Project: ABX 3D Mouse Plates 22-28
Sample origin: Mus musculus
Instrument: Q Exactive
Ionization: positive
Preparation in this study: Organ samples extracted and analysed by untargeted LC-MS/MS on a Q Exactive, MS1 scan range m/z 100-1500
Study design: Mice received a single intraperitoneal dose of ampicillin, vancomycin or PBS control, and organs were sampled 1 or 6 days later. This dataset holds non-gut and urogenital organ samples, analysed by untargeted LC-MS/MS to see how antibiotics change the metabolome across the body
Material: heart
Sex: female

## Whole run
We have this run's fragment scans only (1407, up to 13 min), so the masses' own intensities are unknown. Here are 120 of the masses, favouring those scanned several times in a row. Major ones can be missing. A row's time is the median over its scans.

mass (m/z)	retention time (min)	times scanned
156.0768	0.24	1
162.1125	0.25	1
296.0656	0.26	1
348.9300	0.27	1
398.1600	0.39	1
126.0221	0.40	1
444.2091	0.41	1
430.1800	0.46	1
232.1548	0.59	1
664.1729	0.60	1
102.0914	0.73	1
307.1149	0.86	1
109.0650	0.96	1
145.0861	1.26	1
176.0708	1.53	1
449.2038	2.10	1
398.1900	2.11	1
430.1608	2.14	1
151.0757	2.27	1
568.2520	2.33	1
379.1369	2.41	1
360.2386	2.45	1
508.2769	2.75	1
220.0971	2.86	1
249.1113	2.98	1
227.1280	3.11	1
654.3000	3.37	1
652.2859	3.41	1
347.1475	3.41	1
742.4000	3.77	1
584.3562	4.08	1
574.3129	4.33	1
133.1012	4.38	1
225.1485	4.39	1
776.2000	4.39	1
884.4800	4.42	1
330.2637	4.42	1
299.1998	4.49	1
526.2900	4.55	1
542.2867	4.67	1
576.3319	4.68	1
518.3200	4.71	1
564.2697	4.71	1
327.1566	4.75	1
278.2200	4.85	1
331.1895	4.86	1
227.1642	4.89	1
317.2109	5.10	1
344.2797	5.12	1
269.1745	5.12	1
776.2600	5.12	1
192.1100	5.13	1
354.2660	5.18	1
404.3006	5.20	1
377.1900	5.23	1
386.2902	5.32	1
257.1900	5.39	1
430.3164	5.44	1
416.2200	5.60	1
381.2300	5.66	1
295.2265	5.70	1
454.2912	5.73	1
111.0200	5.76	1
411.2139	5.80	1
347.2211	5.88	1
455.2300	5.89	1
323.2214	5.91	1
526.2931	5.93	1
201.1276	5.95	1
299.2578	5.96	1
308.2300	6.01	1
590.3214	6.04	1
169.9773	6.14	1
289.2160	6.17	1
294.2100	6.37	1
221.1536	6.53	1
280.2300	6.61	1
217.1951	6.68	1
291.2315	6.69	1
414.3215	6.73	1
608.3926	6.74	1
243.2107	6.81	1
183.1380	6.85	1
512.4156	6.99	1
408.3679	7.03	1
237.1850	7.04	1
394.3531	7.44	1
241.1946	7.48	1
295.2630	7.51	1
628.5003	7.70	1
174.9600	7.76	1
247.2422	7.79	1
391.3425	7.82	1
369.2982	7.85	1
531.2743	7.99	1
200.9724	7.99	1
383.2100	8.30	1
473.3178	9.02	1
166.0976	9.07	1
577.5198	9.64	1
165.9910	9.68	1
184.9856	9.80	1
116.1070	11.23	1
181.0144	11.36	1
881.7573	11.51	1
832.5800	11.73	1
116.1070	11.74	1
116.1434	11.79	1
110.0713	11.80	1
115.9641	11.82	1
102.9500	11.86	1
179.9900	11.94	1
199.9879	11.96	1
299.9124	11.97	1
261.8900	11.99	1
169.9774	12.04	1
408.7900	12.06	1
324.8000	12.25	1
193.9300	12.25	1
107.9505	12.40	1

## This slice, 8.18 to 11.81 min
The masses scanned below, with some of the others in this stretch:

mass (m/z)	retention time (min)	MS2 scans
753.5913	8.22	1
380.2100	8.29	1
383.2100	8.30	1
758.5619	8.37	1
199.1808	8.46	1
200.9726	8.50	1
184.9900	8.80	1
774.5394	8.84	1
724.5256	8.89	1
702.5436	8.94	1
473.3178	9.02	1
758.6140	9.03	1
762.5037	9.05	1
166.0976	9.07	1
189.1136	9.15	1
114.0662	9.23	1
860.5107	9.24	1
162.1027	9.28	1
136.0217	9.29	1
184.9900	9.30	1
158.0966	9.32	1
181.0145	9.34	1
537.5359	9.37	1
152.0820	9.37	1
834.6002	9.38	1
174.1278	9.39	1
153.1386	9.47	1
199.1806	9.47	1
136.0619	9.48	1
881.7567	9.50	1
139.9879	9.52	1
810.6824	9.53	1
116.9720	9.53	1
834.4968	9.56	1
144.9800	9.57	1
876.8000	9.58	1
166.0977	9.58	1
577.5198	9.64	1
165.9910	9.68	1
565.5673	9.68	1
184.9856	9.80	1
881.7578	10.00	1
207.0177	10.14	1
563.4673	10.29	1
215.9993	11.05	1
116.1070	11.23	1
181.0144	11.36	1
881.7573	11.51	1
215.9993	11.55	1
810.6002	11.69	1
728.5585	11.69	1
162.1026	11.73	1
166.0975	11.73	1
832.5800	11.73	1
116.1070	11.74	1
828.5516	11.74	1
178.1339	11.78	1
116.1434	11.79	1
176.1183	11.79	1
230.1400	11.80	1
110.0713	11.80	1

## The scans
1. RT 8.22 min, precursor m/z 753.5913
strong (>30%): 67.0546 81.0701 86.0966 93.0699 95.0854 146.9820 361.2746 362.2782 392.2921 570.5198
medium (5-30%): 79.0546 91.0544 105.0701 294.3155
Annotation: Ion formula probably C41H83N2NaO6P+. This scan alone may not settle the call.
Peak formulas, by exact mass: 294.3155 C20H40N+; 146.9820 C2H5NaO4P+; 105.0701 C8H9+; 95.0854 C7H11+; 93.0699 C7H9+; 91.0544 C7H7+; 86.0966 C5H12N+; 81.0701 C6H9+; 79.0546 C6H7+; 67.0546 C5H7+

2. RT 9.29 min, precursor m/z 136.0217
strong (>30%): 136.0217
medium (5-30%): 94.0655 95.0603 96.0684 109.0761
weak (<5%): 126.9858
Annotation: No annotation.

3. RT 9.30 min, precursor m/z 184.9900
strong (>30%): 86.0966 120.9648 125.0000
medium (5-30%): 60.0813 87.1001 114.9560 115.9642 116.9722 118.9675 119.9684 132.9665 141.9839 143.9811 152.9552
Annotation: Reads as inorganic or metal-containing ion.

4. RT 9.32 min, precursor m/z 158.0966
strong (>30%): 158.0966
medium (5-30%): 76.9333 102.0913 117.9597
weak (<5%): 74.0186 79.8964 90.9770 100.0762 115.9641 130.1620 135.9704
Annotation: Reads as inorganic or metal-containing ion. This scan alone may not settle the call.

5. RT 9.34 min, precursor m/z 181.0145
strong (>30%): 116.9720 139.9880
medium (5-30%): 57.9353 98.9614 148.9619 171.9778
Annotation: Reads as inorganic or metal-containing ion.

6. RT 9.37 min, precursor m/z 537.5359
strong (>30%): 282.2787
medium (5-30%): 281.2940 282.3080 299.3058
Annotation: Likely N-[2-(hexadecanoylamino)ethyl]hexadecanamide, CCCCCCCCCCCCCCCC(=O)NCCNC(=O)CCCCCCCCCCCCCCC or a close isomer (C34H68N2O2, [M+H]+). Likely class: Fatty Acyls.
Peak formulas, by exact mass: 299.3058 C18H39N2O+; 282.2787 C18H36NO+

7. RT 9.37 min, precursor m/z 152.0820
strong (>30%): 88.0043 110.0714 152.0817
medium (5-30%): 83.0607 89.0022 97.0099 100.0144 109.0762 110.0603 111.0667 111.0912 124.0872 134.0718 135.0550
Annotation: Ion formula probably C7H10N3O+.
Candidates for C7H11N3O2 [M+H-H2O]+, with the chance of each: 1-Methyl-L-histidine, Cn1cnc(CC(N)C(=O)O)c1 21%; 3-amino-4-(1H-imidazol-5-yl)butanoic acid, NC(CC(=O)O)Cc1cnc[nH]1 6%; not listed 73%
Peak formulas, by exact mass: 152.0817 precursor; 135.0550 C7H7N2O+ loss of NH3; 134.0718 C7H8N3+ loss of H2O; 124.0872 C6H10N3+ loss of CO; 110.0714 C5H8N3+ loss of C2H2O; 110.0603 C6H8NO+ loss of CH2N2; 109.0762 C6H9N2+ loss of HNCO; 83.0607 C4H7N2+ loss of C3H3NO

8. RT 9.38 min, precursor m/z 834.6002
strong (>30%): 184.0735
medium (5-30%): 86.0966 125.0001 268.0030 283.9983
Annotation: PC 40:6, C48H84NO8P, [M+H]+; phosphatidylcholine by its class-specific fragments. Only the total of carbons and double bonds is known.
Peak formulas, by exact mass: 184.0735 C5H15NO4P+; 125.0001 C2H6O4P+; 86.0966 C5H12N+

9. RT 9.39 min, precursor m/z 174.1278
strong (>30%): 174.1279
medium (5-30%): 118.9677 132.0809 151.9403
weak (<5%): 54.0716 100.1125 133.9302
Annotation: Ion formula C12H16N+; adduct and structure open. This scan alone may not settle the call.

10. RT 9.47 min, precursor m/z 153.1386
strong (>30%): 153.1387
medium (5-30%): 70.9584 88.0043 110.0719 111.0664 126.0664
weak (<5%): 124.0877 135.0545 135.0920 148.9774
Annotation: Ion formula probably C9H17N2+.

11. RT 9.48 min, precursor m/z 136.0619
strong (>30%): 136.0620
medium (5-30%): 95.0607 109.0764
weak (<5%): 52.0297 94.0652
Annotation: Ion formula probably C5H6N5+. This scan alone may not settle the call.

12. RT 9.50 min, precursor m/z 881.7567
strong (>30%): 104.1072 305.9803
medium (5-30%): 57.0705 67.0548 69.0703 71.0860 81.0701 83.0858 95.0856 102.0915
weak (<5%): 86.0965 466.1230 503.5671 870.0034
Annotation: Ion formula C55H102NaO6+; adduct and structure open. This scan alone may not settle the call. Much of the strong signal is not assigned to this ion.

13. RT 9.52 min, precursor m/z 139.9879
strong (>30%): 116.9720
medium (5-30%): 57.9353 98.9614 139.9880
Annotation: Reads as inorganic or metal-containing ion.

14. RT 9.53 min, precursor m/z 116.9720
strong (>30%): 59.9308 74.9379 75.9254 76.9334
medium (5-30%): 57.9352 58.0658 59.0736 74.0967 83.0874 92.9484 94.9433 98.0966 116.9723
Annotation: Reads as inorganic or metal-containing ion.

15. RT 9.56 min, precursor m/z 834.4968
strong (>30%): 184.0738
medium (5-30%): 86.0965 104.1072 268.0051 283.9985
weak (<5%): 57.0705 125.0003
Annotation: By mass alone: 104.1072 C5H14NO+, 86.0965 C5H12N+.

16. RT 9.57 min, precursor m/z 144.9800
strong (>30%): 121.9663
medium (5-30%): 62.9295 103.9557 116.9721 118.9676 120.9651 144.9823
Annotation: Reads as inorganic or metal-containing ion.

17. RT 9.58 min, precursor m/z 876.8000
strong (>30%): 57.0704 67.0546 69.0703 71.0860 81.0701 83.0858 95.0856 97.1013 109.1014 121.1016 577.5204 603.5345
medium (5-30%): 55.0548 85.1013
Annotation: [M+NH4]+ of TG 52:2, C55H102O6 (rule-based lipid annotation).
Peak formulas, by exact mass: 603.5345 C39H71O4+; 577.5204 C37H69O4+; 121.1016 C9H13+; 109.1014 C8H13+; 97.1013 C7H13+; 95.0856 C7H11+; 85.1013 C6H13+; 83.0858 C6H11+; 81.0701 C6H9+; 71.0860 C5H11+; 69.0703 C5H9+; 67.0546 C5H7+; 57.0704 C4H9+; 55.0548 C4H7+

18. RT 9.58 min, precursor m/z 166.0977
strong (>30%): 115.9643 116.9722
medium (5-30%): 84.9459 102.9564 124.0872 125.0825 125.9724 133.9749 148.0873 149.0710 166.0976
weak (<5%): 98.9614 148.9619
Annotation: Ion formula probably C8H12N3O+. The call may need more than this one scan. Much of the strong signal is not assigned to this ion.

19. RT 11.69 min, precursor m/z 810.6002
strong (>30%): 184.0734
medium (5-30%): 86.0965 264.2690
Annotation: Level 3: PC 38:4 | C46H84NO8P | [M+H]+.
Peak formulas, by exact mass: 264.2690 C18H34N+; 184.0734 C5H15NO4P+; 86.0965 C5H12N+

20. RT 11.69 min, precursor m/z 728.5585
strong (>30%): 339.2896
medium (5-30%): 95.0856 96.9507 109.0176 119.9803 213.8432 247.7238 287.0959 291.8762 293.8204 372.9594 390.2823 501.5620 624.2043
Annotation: Ion formula C41H79NO7P+; adduct and structure open. Likely class: Glycerophospholipids. This scan alone may not settle the call.
Peak formulas, by exact mass: 339.2896 C21H39O3+; 95.0856 C7H11+

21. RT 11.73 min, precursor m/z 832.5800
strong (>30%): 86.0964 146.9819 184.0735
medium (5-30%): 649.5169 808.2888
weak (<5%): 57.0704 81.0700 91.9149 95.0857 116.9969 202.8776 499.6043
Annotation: Comes out with scan 19, and together they fit one molecule, C46H84NO8P, as [M+H]+ there and [M+Na]+ here. Likely the lipid PC 38:4 (C46H84NO8P, [M+Na]+). Another ion of the same compound would help confirm this.
Peak formulas, by exact mass: 146.9819 C2H5NaO4P+; 95.0857 C7H11+; 86.0964 C5H12N+; 81.0700 C6H9+; 57.0704 C4H9+

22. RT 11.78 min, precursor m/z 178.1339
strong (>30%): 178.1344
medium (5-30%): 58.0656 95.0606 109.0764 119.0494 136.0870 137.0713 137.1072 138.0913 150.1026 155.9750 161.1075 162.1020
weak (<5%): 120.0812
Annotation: Ion formula C10H16N3+; adduct and structure open. Another ion of the same compound would help confirm this.
Peak formulas, by exact mass: 178.1344 precursor; 162.1020 C9H12N3+ loss of CH4; 161.1075 C10H13N2+ loss of NH3; 150.1026 C8H12N3+ loss of C2H4; 137.1072 C8H13N2+ loss of C2H3N; 136.0870 C7H10N3+ loss of C3H6; 120.0812 C8H10N+ loss of C2H6N2; 109.0764 C6H9N2+ loss of C4H7N; 95.0606 C5H7N2+ loss of C5H9N; 58.0656 C3H8N+

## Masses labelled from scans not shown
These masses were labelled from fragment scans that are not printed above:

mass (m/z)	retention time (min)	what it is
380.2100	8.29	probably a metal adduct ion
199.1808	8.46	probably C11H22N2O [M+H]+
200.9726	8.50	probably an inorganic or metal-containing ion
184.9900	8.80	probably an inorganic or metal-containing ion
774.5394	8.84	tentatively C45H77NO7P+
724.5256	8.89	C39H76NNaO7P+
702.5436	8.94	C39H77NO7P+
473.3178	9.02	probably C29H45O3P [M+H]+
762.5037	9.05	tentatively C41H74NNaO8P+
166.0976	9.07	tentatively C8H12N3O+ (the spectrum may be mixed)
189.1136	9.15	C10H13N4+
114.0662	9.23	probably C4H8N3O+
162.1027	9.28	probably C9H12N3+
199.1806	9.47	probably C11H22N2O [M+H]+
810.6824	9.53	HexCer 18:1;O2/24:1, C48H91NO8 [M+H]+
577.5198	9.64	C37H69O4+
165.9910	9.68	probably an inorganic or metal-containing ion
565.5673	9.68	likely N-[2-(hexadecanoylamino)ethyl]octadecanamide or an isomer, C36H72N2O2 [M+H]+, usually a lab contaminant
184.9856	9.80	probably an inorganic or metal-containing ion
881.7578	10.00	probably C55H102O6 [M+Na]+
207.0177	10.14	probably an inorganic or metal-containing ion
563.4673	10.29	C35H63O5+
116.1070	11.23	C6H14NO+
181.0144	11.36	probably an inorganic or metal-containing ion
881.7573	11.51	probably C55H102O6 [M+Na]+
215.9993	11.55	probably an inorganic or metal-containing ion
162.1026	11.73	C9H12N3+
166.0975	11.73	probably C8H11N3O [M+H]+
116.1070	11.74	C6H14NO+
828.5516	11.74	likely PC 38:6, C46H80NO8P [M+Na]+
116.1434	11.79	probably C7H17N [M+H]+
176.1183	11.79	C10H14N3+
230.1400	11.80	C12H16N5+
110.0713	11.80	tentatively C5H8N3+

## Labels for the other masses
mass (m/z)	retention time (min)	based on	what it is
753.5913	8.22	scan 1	tentatively C41H83N2NaO6P+
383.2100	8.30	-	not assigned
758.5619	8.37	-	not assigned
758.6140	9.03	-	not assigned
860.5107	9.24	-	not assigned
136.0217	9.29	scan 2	not assigned
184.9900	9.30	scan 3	probably an inorganic or metal-containing ion
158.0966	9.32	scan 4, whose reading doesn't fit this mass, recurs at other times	not assigned (perhaps background, or a peak's tail)
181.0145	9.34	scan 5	probably an inorganic or metal-containing ion
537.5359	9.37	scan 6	likely N-[2-(hexadecanoylamino)ethyl]hexadecanamide or an isomer, C34H68N2O2 [M+H]+, usually a lab contaminant
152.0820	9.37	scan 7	tentatively C7H10N3O+
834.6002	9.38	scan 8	PC 40:6, C48H84NO8P [M+H]+
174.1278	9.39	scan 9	probably C12H16N+
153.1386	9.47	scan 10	tentatively C9H17N2+
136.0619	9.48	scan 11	tentatively C5H6N5+
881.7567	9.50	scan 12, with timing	probably [M+Na]+ of the molecule that gives 876.8000 (TG 52:2)
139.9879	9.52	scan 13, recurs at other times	probably an inorganic or metal-containing ion (perhaps background, or a peak's tail)
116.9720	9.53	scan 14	probably an inorganic or metal-containing ion
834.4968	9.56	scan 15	not assigned
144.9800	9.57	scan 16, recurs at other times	probably an inorganic or metal-containing ion (perhaps background, or a peak's tail)
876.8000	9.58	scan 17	TG 52:2, C55H102O6 [M+NH4]+
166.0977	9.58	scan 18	tentatively C8H12N3O+ (the spectrum may be mixed)
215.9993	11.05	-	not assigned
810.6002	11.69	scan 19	PC 38:4, C46H84NO8P [M+H]+
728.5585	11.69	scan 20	probably C41H79NO7P+
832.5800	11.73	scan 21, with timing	probably [M+Na]+ of the molecule that gives 810.6002 (PC 38:4)
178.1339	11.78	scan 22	probably C10H16N3+

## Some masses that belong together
- At 9.58 min, 2 masses probably come from one molecule, TG 52:2 (C55H102O6): 876.8000 [M+NH4]+ and 881.7567 [M+Na]+.
- At 11.69 min, 2 masses probably come from one molecule, PC 38:4 (C46H84NO8P): 810.6002 [M+H]+ and 832.5800 [M+Na]+.